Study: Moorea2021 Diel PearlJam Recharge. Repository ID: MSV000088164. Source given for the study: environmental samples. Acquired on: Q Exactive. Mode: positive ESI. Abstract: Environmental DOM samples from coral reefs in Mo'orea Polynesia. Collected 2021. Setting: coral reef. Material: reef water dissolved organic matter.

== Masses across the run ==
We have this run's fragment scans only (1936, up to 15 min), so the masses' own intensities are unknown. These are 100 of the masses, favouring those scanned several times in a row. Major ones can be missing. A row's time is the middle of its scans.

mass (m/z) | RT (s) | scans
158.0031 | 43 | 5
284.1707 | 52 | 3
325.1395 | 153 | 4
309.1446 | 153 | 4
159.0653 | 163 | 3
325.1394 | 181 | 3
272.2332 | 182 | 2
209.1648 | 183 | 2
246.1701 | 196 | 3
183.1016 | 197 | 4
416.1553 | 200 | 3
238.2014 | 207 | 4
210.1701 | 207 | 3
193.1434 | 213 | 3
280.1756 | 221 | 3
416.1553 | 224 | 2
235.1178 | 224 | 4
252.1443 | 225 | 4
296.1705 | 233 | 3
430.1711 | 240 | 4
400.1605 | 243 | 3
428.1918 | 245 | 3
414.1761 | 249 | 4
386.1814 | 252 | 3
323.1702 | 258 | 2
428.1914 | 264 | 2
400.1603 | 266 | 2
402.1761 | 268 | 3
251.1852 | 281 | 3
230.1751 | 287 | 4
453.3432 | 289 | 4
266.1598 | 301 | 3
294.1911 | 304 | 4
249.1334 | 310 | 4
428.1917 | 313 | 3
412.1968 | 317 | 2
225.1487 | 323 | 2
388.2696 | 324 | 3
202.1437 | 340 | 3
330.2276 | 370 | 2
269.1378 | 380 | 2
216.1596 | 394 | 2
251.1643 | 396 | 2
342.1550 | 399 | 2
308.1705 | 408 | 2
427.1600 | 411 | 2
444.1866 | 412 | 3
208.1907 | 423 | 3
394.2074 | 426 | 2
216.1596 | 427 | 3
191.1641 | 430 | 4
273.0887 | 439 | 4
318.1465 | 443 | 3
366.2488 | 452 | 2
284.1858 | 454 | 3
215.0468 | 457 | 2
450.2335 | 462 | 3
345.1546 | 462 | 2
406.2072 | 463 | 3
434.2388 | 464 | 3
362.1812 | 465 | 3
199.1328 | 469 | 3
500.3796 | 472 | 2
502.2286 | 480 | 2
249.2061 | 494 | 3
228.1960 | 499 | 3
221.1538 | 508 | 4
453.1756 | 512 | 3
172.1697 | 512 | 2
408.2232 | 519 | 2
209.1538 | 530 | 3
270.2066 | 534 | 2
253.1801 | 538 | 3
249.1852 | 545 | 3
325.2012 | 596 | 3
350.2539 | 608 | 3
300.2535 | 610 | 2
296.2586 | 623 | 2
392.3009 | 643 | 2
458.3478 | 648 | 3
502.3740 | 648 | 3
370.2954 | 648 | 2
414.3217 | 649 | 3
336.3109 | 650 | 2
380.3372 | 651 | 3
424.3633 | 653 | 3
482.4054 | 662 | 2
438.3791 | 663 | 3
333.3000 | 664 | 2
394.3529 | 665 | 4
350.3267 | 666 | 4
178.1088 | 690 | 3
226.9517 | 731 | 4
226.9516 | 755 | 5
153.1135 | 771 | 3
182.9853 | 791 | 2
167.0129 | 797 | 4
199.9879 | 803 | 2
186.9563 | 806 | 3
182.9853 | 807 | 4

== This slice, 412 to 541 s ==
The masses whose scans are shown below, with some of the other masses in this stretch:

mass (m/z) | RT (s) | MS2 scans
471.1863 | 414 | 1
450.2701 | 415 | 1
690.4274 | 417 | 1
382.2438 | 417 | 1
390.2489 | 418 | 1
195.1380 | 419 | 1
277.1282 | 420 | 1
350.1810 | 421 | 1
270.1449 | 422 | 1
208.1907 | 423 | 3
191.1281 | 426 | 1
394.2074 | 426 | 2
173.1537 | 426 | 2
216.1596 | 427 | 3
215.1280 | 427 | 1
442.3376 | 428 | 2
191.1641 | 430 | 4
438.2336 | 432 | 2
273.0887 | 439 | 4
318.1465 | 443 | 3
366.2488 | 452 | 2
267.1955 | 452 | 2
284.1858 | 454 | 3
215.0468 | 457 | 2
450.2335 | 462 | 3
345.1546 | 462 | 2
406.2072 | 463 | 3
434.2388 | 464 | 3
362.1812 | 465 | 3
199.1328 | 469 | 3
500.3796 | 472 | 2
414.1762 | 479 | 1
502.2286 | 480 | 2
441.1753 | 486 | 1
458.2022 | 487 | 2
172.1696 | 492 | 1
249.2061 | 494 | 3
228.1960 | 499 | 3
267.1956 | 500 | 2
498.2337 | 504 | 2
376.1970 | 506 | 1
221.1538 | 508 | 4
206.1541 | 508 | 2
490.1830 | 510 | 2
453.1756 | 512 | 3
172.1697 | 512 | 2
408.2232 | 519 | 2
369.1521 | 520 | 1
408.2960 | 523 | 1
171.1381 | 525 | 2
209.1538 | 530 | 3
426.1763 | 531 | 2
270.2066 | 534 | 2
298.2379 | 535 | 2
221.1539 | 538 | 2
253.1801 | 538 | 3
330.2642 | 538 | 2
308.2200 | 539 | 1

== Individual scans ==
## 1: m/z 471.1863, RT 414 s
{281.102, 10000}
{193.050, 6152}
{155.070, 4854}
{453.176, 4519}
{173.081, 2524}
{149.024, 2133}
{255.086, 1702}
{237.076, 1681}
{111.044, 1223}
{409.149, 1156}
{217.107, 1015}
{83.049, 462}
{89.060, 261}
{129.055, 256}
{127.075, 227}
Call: Best ion formula, uncertain: C22H31O11+. Confidence 0.55.
Peaks:
- 83.049 C5H7O+
- 111.044 C6H7O2+
- 149.024 C8H5O3+
- 155.070 C8H11O3+
- 173.081 C8H13O4+
- 193.050 C10H9O4+
- 217.107 C10H17O5+
- 237.076 C12H13O5+
- 255.086 C12H15O6+
- 281.102 C14H17O6+
- 409.149 C20H25O9+
- 453.176 C22H29O10+

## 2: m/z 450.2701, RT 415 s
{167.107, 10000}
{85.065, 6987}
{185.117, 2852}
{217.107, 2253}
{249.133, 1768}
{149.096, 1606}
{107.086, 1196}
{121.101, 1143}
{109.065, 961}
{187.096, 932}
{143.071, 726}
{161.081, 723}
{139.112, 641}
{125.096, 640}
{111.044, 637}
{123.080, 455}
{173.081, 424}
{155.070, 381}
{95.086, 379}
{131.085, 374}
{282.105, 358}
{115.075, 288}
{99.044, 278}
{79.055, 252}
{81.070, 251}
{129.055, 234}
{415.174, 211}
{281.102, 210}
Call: Ion C21H40NO9+, likely [M+NH4]+ of C21H36O9; structure open. Confidence 0.99.
Peaks:
- 85.065 C5H9O+
- 107.086 C8H11+
- 109.065 C7H9O+
- 111.044 C6H7O2+
- 121.101 C9H13+
- 123.080 C8H11O+
- 125.096 C8H13O+
- 139.112 C9H15O+
- 143.071 C7H11O3+
- 149.096 C10H13O+
- 161.081 C7H13O4+
- 167.107 C10H15O2+
- 173.081 C8H13O4+
- 185.117 C10H17O3+
- 187.096 C9H15O4+
- 217.107 C10H17O5+
- 249.133 C11H21O6+

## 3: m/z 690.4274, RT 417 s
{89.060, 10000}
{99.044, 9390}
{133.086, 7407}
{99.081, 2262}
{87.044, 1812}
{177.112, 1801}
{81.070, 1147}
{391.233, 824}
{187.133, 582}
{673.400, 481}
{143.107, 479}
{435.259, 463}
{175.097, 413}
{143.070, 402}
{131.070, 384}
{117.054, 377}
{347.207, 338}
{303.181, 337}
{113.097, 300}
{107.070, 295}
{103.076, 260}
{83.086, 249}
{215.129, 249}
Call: Ion C31H64NO15+, likely [M+NH4]+ of C31H60O15; structure open. Confidence 0.99. Likely class: Organooxygen compounds.
Chance of each structure for C31H60O15 [M+NH4]+:
- C#CCOCCOCCOCCOCCOCCOCCOCCOCCOCCOCCOCCOCCOCCOCCO 19%
- C=CC(=O)OCCOCCOCCOCCOCCOCCOCCOCCOCCOCCOCCOCCOCCOCC 6%
- not listed 75%
Peaks:
- 81.070 C6H9+
- 87.044 C4H7O2+
- 89.060 C4H9O2+
- 99.044 C5H7O2+
- 99.081 C6H11O+
- 133.086 C6H13O3+
- 143.070 C7H11O3+
- 143.107 C8H15O2+
- 175.097 C8H15O4+
- 177.112 C8H17O4+
- 187.133 C10H19O3+
- 673.400 C31H61O15+

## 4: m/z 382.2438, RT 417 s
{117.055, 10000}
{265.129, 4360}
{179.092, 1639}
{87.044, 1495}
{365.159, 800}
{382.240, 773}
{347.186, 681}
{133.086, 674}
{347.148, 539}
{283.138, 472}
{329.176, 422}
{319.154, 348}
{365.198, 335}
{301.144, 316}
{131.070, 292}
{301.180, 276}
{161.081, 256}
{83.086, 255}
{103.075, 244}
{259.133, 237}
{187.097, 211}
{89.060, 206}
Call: Ion C17H36NO8+, likely [M+NH4]+ of C17H32O8; structure open. Confidence 0.96. Likely class: Carboxylic acids and derivatives.
Peaks:
- 87.044 C4H7O2+
- 117.055 C5H9O3+
- 133.086 C6H13O3+
- 179.092 C7H15O5+
- 265.129 C11H21O7+
- 382.240 precursor

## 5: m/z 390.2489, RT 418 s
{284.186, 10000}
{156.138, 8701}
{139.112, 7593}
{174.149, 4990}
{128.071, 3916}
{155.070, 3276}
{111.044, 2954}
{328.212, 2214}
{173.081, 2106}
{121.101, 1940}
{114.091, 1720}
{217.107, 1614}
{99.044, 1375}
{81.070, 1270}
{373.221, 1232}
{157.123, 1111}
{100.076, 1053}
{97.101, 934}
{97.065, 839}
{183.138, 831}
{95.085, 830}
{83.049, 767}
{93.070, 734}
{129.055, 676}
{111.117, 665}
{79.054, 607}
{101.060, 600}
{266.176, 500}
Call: Ion formula C19H36NO7+; adduct and structure open. Confidence 0.99. Likely class: Fatty Acyls.
Peaks:
- 79.054 C6H7+
- 81.070 C6H9+
- 83.049 C5H7O+
- 93.070 C7H9+
- 95.085 C7H11+
- 97.065 C6H9O+
- 97.101 C7H13+
- 99.044 C5H7O2+
- 100.076 C5H10NO+
- 101.060 C5H9O2+
- 111.044 C6H7O2+
- 111.117 C8H15+
- 114.091 C6H12NO+
- 121.101 C9H13+
- 128.071 C6H10NO2+
- 129.055 C6H9O3+
- 139.112 C9H15O+
- 155.070 C8H11O3+
- 156.138 C9H18NO+
- 157.123 C9H17O2+
- 173.081 C8H13O4+
- 174.149 C9H20NO2+
- 183.138 C11H19O2+
- 217.107 C10H17O5+
- 284.186 C15H26NO4+
- 328.212 C17H30NO5+
- 373.221 C19H33O7+

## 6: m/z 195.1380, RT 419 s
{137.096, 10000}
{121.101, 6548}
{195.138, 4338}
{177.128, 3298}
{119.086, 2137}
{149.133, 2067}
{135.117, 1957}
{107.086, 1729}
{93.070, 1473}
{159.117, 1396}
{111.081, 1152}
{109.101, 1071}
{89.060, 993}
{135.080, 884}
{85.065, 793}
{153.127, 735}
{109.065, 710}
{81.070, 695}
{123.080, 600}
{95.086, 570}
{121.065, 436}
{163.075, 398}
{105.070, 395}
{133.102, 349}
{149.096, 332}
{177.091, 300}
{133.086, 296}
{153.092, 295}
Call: Ion formula C12H19O2+; adduct and structure open. Confidence 1.00.
Peaks:
- 81.070 C6H9+
- 85.065 C5H9O+
- 93.070 C7H9+
- 95.086 C7H11+
- 107.086 C8H11+
- 109.065 C7H9O+
- 109.101 C8H13+
- 111.081 C7H11O+
- 119.086 C9H11+
- 121.065 C8H9O+
- 121.101 C9H13+
- 123.080 C8H11O+
- 135.080 C9H11O+
- 135.117 C10H15+
- 137.096 C9H13O+
- 149.133 C11H17+
- 153.127 C10H17O+
- 159.117 C12H15+
- 177.128 C12H17O+
- 195.138 precursor

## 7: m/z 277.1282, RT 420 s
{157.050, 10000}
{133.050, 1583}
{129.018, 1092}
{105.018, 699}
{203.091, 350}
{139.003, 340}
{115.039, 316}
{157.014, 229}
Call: Putatively Triethyl citrate (C12H20O7, [M+H]+): CCOC(=O)CC(O)(CC(=O)OCC)C(=O)OCC. Compound class: Carboxylic acids and derivatives.
Peaks:
- 105.018 C3H5O4+
- 115.039 C5H7O3+
- 129.018 C5H5O4+
- 133.050 C5H9O4+
- 157.050 C7H9O4+
- 203.091 C9H15O5+

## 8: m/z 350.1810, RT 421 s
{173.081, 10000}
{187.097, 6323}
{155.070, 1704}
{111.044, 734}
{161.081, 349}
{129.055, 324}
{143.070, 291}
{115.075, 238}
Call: Ion C15H28NO8+, likely [M+NH4]+ of C15H24O8; structure open. Confidence 0.99. Likely class: Carboxylic acids and derivatives.
Peaks:
- 111.044 C6H7O2+
- 155.070 C8H11O3+
- 173.081 C8H13O4+
- 187.097 C9H15O4+

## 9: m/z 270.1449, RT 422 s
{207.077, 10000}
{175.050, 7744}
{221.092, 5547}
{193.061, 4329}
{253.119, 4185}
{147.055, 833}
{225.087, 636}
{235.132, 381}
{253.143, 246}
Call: Ion C12H20N3O4+, likely [M+NH4]+ of C12H16N2O4; structure open. Confidence 0.99. Likely class: Benzene and substituted derivatives.
Chance of each structure for C12H16N2O4 [M+NH4]+:
- methyl N-[3-(ethoxycarbonylamino)-4-methylphenyl]carbamate, CCOC(=O)Nc1cc(NC(=O)OC)ccc1C 12%
- not listed 88%
Peaks:
- 147.055 C8H7N2O+
- 175.050 C9H7N2O2+
- 193.061 C9H9N2O3+
- 207.077 C10H11N2O3+
- 221.092 C11H13N2O3+
- 225.087 C10H13N2O4+
- 253.119 C12H17N2O4+

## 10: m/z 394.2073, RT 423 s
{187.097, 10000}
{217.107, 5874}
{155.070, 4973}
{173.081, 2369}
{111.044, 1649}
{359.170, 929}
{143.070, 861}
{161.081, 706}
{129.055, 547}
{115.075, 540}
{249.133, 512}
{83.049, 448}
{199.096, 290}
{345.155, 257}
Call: Ion C17H32NO9+, likely [M+NH4]+ of C17H28O9; structure open. Confidence 1.00. Likely class: Carboxylic acids and derivatives.
Chance of each structure for C17H28O9 [M+NH4]+:
- COC(=O)CCCCC(=O)OCCOCCOC(=O)CCCCC(=O)O (in silico) 14%
- not listed 86%
Peaks:
- 83.049 C5H7O+
- 111.044 C6H7O2+
- 115.075 C6H11O2+
- 129.055 C6H9O3+
- 143.070 C7H11O3+
- 155.070 C8H11O3+
- 161.081 C7H13O4+
- 173.081 C8H13O4+
- 187.097 C9H15O4+
- 217.107 C10H17O5+
- 249.133 C11H21O6+
- 359.170 C17H27O8+

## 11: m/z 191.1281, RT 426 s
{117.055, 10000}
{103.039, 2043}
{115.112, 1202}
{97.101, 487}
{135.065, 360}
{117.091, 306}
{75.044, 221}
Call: Ion C9H19O4+, likely [M+H]+ of C9H18O4; structure open. Confidence 0.93.
Peaks:
- 97.101 C7H13+
- 103.039 C4H7O3+
- 115.112 C7H15O+
- 117.055 C5H9O3+

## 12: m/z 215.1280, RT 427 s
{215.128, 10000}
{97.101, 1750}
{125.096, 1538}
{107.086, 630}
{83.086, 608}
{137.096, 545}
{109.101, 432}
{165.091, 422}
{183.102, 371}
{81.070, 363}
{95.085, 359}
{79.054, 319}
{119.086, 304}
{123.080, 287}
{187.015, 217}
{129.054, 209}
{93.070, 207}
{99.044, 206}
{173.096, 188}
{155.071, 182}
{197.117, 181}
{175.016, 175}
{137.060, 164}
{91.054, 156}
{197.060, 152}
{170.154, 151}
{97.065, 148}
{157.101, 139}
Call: Ion formula C11H19O4+; adduct and structure open. Confidence 1.00.
Peaks:
- 79.054 C6H7+
- 81.070 C6H9+
- 83.086 C6H11+
- 91.054 C7H7+
- 93.070 C7H9+
- 95.085 C7H11+
- 97.065 C6H9O+
- 97.101 C7H13+
- 99.044 C5H7O2+
- 107.086 C8H11+
- 109.101 C8H13+
- 119.086 C9H11+
- 123.080 C8H11O+
- 125.096 C8H13O+
- 129.054 C6H9O3+
- 137.060 C8H9O2+
- 137.096 C9H13O+
- 155.071 C8H11O3+
- 165.091 C10H13O2+
- 183.102 C10H15O3+
- 197.117 C11H17O3+
- 215.128 precursor

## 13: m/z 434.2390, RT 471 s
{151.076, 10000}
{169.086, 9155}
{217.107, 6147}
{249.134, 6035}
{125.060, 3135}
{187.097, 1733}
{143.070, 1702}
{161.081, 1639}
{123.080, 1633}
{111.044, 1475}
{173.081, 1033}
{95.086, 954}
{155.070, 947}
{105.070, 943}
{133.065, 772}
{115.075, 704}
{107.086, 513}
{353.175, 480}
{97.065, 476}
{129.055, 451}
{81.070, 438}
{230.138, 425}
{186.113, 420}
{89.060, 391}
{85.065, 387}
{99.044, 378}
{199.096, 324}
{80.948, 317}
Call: Ion C20H36NO9+, likely [M+NH4]+ of C20H32O9; structure open. Confidence 0.97.
Peaks:
- 81.070 C6H9+
- 95.086 C7H11+
- 97.065 C6H9O+
- 105.070 C8H9+
- 107.086 C8H11+
- 111.044 C6H7O2+
- 115.075 C6H11O2+
- 123.080 C8H11O+
- 125.060 C7H9O2+
- 129.055 C6H9O3+
- 133.065 C9H9O+
- 143.070 C7H11O3+
- 151.076 C9H11O2+
- 155.070 C8H11O3+
- 161.081 C7H13O4+
- 169.086 C9H13O3+
- 173.081 C8H13O4+
- 186.113 C9H16NO3+
- 187.097 C9H15O4+
- 217.107 C10H17O5+
- 249.134 C11H21O6+

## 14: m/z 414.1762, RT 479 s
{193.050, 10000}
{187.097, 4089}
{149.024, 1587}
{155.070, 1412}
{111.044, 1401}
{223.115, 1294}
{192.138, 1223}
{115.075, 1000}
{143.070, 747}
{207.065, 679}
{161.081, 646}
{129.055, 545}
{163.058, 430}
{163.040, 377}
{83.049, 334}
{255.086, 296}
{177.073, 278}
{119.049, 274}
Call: Ion C19H28NO9+, likely [M+NH4]+ of C19H24O9; structure open. Confidence 0.78.
Peaks:
- 111.044 C6H7O2+
- 115.075 C6H11O2+
- 129.055 C6H9O3+
- 143.070 C7H11O3+
- 149.024 C8H5O3+
- 155.070 C8H11O3+
- 161.081 C7H13O4+
- 187.097 C9H15O4+
- 192.138 C12H18NO+
- 193.050 C10H9O4+
- 207.065 C11H11O4+

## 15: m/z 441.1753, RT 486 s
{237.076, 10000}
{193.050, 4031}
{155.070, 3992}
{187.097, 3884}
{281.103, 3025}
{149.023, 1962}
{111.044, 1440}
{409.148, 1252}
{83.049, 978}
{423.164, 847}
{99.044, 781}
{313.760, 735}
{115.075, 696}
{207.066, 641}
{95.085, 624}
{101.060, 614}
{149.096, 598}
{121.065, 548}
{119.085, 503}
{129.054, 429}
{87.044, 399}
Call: Ion C21H29O10+, likely [M+H]+ of C21H28O10; structure open. Confidence 0.86.
Peaks:
- 83.049 C5H7O+
- 95.085 C7H11+
- 99.044 C5H7O2+
- 101.060 C5H9O2+
- 111.044 C6H7O2+
- 115.075 C6H11O2+
- 119.085 C9H11+
- 121.065 C8H9O+
- 129.054 C6H9O3+
- 149.023 C8H5O3+
- 149.096 C10H13O+
- 155.070 C8H11O3+
- 187.097 C9H15O4+
- 193.050 C10H9O4+
- 207.066 C11H11O4+
- 237.076 C12H13O5+
- 281.103 C14H17O6+

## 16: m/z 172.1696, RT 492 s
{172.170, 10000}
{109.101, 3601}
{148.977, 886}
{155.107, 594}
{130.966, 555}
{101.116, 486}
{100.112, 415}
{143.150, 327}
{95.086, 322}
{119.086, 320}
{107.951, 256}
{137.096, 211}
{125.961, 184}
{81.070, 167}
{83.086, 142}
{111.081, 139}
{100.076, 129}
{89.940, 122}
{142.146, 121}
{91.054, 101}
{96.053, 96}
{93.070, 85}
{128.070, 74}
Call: Ion C10H22NO+, likely [M+H]+ of C10H21NO; structure open. Confidence 0.87.
Peaks:
- 81.070 C6H9+
- 95.086 C7H11+
- 100.112 C6H14N+
- 109.101 C8H13+
- 172.170 precursor

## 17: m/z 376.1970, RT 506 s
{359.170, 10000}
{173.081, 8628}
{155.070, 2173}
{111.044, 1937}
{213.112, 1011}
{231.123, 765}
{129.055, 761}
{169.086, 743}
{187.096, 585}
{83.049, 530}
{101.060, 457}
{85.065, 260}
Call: Ion C17H30NO8+, likely [M+NH4]+ of C17H26O8; structure open. Confidence 0.99.
Peaks:
- 83.049 C5H7O+
- 101.060 C5H9O2+
- 111.044 C6H7O2+
- 129.055 C6H9O3+
- 155.070 C8H11O3+
- 169.086 C9H13O3+
- 173.081 C8H13O4+
- 187.096 C9H15O4+
- 213.112 C11H17O4+
- 231.123 C11H19O5+
- 359.170 C17H27O8+

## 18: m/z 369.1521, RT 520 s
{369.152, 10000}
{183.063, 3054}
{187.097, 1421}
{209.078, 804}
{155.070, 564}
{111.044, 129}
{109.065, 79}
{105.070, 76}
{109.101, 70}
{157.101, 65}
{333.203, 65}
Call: Ion C16H26NaO8+, likely [M+Na]+ of C16H26O8; structure open. Confidence 0.98.
Chance of each structure for C16H26O8 [M+Na]+:
- COC(=O)CCCCC(=O)OCCOC(=O)CCCCC(=O)OC (in silico) 14%
- COC(=O)CCCCC(=O)COCOC(=O)CCCCC(=O)OC 6%
- not listed 80%
Peaks:
- 111.044 C6H7O2+
- 155.070 C8H11O3+
- 183.063 C7H12NaO4+
- 187.097 C9H15O4+
- 209.078 C9H14NaO4+
- 369.152 precursor

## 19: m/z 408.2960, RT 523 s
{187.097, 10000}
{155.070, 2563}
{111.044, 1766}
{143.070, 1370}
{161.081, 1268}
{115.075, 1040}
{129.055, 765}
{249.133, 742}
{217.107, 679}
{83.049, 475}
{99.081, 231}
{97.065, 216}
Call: Ion C20H42NO7+, likely [M+NH4]+ of C20H38O7; structure open. Confidence 0.95.
Peaks:
- 83.049 C5H7O+
- 111.044 C6H7O2+
- 115.075 C6H11O2+
- 129.055 C6H9O3+
- 143.070 C7H11O3+
- 155.070 C8H11O3+
- 161.081 C7H13O4+
- 187.097 C9H15O4+
- 217.107 C10H17O5+
- 249.133 C11H21O6+

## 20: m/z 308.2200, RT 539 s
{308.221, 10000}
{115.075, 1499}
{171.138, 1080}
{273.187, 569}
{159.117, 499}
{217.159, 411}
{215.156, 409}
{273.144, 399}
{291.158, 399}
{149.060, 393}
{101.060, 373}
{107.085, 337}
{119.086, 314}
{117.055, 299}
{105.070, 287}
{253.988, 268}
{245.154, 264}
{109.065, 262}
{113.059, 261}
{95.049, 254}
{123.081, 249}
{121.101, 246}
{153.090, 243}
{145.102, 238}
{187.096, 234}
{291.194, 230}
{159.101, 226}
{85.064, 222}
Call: Ion formula C16H31NNaO3+; adduct and structure open. This ion alone may not settle the call. Confidence 0.93.
Peaks:
- 85.064 C5H9O+
- 95.049 C6H7O+
- 101.060 C5H9O2+
- 105.070 C8H9+
- 107.085 C8H11+
- 109.065 C7H9O+
- 113.059 C6H9O2+
- 115.075 C6H11O2+
- 117.055 C5H9O3+
- 119.086 C9H11+
- 121.101 C9H13+
- 123.081 C8H11O+
- 145.102 C11H13+
- 153.090 C9H13O2+
- 159.101 C8H15O3+
- 159.117 C12H15+
- 171.138 C10H19O2+
- 217.159 C15H21O+
- 291.194 C16H28NaO3+
- 308.221 precursor

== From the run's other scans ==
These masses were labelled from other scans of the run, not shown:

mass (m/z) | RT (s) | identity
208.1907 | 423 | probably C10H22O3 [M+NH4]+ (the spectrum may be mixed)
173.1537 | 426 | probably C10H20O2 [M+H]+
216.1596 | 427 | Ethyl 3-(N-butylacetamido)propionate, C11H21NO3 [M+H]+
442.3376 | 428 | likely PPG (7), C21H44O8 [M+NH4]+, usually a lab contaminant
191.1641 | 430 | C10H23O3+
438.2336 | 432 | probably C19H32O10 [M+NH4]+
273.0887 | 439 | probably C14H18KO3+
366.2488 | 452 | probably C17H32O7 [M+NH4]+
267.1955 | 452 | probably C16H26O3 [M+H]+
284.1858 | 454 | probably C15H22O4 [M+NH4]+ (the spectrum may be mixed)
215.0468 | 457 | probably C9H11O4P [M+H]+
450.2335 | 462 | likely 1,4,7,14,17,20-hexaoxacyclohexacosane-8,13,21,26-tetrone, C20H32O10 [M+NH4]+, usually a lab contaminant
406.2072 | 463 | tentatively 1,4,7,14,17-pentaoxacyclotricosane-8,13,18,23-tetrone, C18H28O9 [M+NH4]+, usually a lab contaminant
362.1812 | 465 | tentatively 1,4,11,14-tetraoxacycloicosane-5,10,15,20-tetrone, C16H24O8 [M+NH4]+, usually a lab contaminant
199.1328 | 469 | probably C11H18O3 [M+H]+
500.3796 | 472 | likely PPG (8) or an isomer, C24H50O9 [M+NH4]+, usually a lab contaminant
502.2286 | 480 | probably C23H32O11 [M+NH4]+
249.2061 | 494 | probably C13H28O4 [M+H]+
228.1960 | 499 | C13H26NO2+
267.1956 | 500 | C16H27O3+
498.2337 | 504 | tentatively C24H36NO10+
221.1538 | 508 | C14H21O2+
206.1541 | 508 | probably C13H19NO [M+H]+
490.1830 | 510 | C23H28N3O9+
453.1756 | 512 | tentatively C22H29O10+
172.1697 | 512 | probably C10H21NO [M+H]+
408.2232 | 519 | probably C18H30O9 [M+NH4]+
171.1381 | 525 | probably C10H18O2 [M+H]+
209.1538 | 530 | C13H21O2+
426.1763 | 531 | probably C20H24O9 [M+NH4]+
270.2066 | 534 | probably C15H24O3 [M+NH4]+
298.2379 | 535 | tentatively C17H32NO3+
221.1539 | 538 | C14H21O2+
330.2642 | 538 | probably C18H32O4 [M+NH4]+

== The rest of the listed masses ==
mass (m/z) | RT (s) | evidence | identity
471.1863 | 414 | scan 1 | tentatively C22H31O11+
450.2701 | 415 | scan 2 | probably C21H36O9 [M+NH4]+
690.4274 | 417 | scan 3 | probably C31H60O15 [M+NH4]+, in a PEG-type series, so probably a contaminant
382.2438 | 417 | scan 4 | probably C17H32O8 [M+NH4]+
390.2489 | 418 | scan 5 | C19H36NO7+
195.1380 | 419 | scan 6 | C12H19O2+
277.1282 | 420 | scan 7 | putatively Triethyl citrate, C12H20O7 [M+H]+, usually a lab contaminant
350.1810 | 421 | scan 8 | probably C15H24O8 [M+NH4]+
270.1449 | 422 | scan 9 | probably C12H16N2O4 [M+NH4]+
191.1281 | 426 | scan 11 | probably C9H18O4 [M+H]+
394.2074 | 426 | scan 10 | probably C17H28O9 [M+NH4]+
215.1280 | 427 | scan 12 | C11H19O4+
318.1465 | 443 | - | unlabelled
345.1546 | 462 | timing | probably [M+H]+ of the molecule that gives 362.1812 (C16H24O8), usually a lab contaminant
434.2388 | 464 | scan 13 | probably C20H32O9 [M+NH4]+
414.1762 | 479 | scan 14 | probably C19H24O9 [M+NH4]+
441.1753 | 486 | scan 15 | probably C21H28O10 [M+H]+
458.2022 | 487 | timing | probably [M+NH4]+ of the molecule that gives 441.1753 (C21H28O10)
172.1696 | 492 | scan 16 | probably C10H21NO [M+H]+
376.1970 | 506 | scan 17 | probably C17H26O8 [M+NH4]+
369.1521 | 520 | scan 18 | probably C16H26O8 [M+Na]+
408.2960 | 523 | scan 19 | probably C20H38O7 [M+NH4]+
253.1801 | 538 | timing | probably [M+H]+ of the molecule that gives 270.2066 (C15H24O3)
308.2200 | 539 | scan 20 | probably C16H31NNaO3+

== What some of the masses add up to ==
- At 465 s, 2 masses probably come from one molecule, tentatively 1,4,11,14-tetraoxacycloicosane-5,10,15,20-tetrone (C16H24O8), usually a lab contaminant: 362.1812 [M+NH4]+ and 345.1546 [M+H]+.
- At 486 s, 2 masses probably come from one molecule, C21H28O10: 441.1753 [M+H]+ and 458.2022 [M+NH4]+.
- At 534 s, 2 masses probably come from one molecule, C15H24O3: 270.2066 [M+NH4]+ and 253.1801 [M+H]+.